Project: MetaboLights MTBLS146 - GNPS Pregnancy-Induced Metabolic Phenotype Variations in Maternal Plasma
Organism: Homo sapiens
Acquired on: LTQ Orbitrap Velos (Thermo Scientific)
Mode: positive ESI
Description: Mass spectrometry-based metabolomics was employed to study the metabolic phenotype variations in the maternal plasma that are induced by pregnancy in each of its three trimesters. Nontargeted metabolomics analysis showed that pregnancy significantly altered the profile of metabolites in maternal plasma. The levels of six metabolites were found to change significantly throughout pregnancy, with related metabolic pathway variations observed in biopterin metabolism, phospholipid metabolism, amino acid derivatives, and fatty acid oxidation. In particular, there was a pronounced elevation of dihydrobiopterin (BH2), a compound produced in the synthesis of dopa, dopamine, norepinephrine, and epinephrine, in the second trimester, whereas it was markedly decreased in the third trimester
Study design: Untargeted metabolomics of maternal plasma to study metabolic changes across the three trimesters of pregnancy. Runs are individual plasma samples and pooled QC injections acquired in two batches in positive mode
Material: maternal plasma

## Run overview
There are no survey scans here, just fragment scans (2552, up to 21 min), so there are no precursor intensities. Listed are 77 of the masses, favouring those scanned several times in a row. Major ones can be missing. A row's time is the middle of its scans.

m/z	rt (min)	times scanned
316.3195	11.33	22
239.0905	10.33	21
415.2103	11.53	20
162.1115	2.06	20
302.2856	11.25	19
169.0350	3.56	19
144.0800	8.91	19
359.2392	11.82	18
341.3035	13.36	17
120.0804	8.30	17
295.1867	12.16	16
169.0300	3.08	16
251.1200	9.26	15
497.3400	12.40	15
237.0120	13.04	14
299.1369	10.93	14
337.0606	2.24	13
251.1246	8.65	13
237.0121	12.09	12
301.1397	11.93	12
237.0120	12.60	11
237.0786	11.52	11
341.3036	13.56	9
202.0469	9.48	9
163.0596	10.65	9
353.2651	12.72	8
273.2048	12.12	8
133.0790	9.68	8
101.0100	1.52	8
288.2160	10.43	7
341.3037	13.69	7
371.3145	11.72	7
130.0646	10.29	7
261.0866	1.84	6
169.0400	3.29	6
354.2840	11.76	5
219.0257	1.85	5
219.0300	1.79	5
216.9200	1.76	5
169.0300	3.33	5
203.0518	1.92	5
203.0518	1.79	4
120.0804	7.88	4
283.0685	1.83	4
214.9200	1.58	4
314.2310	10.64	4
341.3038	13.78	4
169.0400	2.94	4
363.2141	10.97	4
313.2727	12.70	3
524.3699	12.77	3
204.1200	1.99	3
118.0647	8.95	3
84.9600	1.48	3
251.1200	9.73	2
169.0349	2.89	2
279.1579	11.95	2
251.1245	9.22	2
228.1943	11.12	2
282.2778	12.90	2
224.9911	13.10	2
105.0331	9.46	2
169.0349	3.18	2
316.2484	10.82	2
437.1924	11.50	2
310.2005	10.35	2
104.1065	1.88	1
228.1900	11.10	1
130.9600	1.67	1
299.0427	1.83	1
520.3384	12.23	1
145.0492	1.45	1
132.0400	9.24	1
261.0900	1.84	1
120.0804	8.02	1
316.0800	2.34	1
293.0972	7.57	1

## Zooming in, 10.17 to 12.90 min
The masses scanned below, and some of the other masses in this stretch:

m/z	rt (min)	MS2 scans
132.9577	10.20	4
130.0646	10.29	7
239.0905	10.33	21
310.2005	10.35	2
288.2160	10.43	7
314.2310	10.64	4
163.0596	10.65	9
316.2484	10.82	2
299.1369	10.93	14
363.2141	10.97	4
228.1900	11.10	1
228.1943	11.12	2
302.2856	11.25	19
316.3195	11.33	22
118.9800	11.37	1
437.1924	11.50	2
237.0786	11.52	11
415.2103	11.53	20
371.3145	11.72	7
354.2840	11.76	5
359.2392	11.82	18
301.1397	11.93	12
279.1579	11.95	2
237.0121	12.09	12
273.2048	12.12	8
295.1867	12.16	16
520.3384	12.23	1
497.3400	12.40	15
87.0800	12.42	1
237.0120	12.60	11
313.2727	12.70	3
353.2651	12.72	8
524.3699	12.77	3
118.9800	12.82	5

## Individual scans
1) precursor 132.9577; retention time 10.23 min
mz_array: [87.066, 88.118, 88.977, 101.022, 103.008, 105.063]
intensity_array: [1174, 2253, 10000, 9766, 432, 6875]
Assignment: Likely inorganic or metal-containing ion. A better scan would help confirm this. (p = 0.69)

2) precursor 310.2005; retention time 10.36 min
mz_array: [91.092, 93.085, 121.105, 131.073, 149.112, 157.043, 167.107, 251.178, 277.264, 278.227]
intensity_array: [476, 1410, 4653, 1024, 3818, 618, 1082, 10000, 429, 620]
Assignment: Composition C15H29NNaO4+; not identified further. Another ion of the same compound would help confirm this. Some main peaks are unassigned, so the spectrum may be mixed.

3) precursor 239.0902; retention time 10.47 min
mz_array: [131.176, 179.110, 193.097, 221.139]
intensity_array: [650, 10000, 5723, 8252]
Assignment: Ion formula probably C12H15O5+. A better scan would help confirm this. Some main peaks are unassigned, so the spectrum may be mixed.

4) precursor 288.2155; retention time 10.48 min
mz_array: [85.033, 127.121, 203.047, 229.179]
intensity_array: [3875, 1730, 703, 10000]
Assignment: Ion formula probably C15H30NO4+. A better scan would help confirm this. (p = 0.53).
Peaks: 229.179 C13H25O3+

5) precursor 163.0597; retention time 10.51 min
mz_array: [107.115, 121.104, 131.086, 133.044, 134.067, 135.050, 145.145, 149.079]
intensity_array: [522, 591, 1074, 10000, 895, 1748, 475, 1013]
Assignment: Ion formula probably C6H11O5+. A better scan would help confirm this. Some main peaks are unassigned, so the spectrum may be mixed.

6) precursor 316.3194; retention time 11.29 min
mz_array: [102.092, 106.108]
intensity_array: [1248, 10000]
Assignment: Ion formula probably C19H42NO2+. A better scan would help confirm this. Some main peaks are unassigned, so the spectrum may be mixed.

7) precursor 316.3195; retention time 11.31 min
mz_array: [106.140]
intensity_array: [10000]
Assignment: Ion formula probably C19H42NO2+. A better scan would help confirm this. Some main peaks are unassigned, so the spectrum may be mixed.

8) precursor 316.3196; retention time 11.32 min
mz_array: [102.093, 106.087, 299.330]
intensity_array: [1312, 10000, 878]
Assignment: Ion formula probably C19H42NO2+. (p = 0.63)

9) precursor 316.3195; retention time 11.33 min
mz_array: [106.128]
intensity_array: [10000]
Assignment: Ion formula probably C19H42NO2+. A better scan would help confirm this. Some main peaks are unassigned, so the spectrum may be mixed.

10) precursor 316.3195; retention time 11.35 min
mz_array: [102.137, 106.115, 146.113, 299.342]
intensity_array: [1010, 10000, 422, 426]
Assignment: Ion formula probably C19H42NO2+. A better scan would help confirm this. Some main peaks are unassigned, so the spectrum may be mixed.

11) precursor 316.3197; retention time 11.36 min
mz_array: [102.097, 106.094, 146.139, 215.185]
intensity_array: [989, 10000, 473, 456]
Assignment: Ion formula probably C19H42NO2+. A better scan would help confirm this. Some main peaks are unassigned, so the spectrum may be mixed.

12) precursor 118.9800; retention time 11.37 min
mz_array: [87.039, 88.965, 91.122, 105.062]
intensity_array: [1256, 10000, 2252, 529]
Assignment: Likely inorganic or metal-containing ion. A better scan would help confirm this. (p = 0.78)

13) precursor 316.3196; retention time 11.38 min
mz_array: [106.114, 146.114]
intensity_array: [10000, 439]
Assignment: Ion formula probably C19H42NO2+. A better scan would help confirm this. Some main peaks are unassigned, so the spectrum may be mixed.

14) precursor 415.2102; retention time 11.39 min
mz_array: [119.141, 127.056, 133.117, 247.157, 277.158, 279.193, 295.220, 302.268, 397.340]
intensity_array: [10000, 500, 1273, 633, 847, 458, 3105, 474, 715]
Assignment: Ion formula probably C22H32NaO6+. A better scan would help confirm this. Some main peaks are unassigned, so the spectrum may be mixed.

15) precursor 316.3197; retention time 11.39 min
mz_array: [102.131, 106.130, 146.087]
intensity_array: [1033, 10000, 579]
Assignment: Ion formula probably C19H42NO2+. A better scan would help confirm this. Some main peaks are unassigned, so the spectrum may be mixed.

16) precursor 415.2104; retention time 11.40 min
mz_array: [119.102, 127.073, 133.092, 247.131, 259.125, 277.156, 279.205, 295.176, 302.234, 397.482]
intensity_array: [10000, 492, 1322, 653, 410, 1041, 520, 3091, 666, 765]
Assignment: Ion formula probably C22H32NaO6+. A better scan would help confirm this. Some main peaks are unassigned, so the spectrum may be mixed.

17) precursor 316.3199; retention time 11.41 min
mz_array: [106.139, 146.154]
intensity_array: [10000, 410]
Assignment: Ion formula probably C19H42NO2+. A better scan would help confirm this. Some main peaks are unassigned, so the spectrum may be mixed.

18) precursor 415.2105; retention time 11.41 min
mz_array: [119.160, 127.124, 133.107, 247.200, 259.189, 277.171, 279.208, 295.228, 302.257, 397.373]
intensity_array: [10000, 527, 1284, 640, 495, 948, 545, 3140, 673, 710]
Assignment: Ion formula probably C22H32NaO6+. A better scan would help confirm this. Some main peaks are unassigned, so the spectrum may be mixed.

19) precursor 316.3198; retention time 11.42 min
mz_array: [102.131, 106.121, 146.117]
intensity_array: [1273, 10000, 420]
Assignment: Ion formula probably C19H42NO2+. A better scan would help confirm this. Some main peaks are unassigned, so the spectrum may be mixed.

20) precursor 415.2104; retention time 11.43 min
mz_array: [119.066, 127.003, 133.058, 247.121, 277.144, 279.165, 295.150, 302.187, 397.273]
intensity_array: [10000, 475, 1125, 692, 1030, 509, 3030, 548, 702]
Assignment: Ion formula probably C22H32NaO6+. A better scan would help confirm this. Some main peaks are unassigned, so the spectrum may be mixed.

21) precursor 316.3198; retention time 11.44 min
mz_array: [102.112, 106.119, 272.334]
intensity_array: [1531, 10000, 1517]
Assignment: Ion formula probably C19H42NO2+. A better scan would help confirm this. Some main peaks are unassigned, so the spectrum may be mixed.

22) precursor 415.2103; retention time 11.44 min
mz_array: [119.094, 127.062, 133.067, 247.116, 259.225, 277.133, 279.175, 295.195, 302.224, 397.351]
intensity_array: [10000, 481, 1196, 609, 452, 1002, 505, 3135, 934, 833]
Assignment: Ion formula probably C24H31O6+. A better scan would help confirm this. Some main peaks are unassigned, so the spectrum may be mixed.

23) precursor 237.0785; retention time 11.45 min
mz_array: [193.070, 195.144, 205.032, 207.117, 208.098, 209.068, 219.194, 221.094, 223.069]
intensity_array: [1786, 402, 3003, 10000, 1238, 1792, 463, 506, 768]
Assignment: Likely siloxane background ion. A better scan would help confirm this. (p = 0.93)

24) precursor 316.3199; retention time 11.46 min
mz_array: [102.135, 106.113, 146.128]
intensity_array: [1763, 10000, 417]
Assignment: Ion formula probably C19H42NO2+. A better scan would help confirm this. Some main peaks are unassigned, so the spectrum may be mixed.

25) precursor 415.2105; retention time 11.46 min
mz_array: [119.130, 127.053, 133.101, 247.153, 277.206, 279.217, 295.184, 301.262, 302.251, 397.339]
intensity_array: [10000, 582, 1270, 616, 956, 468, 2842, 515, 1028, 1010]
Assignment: Ion formula probably C24H31O6+. A better scan would help confirm this. Some main peaks are unassigned, so the spectrum may be mixed.

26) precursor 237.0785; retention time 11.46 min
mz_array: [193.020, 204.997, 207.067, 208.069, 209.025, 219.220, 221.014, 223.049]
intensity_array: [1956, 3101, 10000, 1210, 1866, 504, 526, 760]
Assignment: Likely siloxane background ion. A better scan would help confirm this. (p = 0.93)

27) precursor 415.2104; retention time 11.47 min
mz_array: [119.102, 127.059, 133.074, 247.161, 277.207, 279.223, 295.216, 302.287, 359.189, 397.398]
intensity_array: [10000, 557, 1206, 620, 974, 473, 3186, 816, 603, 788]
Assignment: Ion formula probably C24H31O6+. A better scan would help confirm this. Some main peaks are unassigned, so the spectrum may be mixed.

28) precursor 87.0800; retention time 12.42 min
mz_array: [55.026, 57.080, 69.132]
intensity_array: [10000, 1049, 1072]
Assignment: Ion formula probably C5H11O+. A better scan would help confirm this. Some main peaks are unassigned, so the spectrum may be mixed.

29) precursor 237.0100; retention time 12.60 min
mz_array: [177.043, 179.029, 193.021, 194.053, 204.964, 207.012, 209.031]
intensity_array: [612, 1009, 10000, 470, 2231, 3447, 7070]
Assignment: Likely inorganic or metal-containing ion. A better scan would help confirm this. (p = 0.71)

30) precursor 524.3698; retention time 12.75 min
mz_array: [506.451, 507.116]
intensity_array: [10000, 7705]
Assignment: Ion formula probably C26H55NO7P+. A better scan would help confirm this. Some main peaks are unassigned, so the spectrum may be mixed.

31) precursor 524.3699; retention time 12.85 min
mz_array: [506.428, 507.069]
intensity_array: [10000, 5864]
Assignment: Ion formula probably C26H55NO7P+. A better scan would help confirm this. Some main peaks are unassigned, so the spectrum may be mixed.

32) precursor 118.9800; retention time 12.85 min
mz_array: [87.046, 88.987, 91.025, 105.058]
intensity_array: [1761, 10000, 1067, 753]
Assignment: Likely inorganic or metal-containing ion. A better scan would help confirm this. (p = 0.78)

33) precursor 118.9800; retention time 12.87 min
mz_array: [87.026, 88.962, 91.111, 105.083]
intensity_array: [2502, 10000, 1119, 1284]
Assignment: Likely inorganic or metal-containing ion. A better scan would help confirm this. (p = 0.78)

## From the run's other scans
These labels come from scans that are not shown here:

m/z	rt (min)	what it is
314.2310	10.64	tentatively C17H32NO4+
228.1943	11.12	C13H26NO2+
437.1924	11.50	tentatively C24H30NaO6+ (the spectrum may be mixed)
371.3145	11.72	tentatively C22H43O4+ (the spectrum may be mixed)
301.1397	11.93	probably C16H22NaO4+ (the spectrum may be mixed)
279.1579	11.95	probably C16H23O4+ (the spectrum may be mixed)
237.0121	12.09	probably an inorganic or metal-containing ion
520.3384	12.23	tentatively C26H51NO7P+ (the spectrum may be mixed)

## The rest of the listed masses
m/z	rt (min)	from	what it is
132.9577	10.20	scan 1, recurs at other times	probably an inorganic or metal-containing ion (perhaps background, or a peak's tail)
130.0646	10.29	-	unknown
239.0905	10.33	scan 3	tentatively C12H15O5+ (the spectrum may be mixed)
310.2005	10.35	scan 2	probably C15H29NNaO4+ (the spectrum may be mixed)
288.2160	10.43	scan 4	tentatively C15H30NO4+
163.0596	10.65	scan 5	tentatively C6H11O5+ (the spectrum may be mixed)
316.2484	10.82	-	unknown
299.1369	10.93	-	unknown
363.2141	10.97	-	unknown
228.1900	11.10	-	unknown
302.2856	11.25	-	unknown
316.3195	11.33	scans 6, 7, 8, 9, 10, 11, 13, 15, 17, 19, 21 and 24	tentatively C19H42NO2+ (the spectrum may be mixed)
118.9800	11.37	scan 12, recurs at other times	probably an inorganic or metal-containing ion (perhaps background, or a peak's tail)
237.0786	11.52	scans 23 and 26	probably a siloxane background ion
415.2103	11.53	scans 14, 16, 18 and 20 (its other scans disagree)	tentatively C22H32NaO6+ (the spectrum may be mixed)
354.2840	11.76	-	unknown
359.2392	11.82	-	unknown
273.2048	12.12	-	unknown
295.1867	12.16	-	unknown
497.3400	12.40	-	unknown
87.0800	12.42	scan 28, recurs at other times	tentatively C5H11O+ (the spectrum may be mixed) (perhaps background, or a peak's tail)
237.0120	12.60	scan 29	probably an inorganic or metal-containing ion
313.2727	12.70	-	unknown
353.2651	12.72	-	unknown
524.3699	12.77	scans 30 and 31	tentatively C26H55NO7P+ (the spectrum may be mixed)
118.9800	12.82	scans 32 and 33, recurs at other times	probably an inorganic or metal-containing ion (perhaps background, or a peak's tail)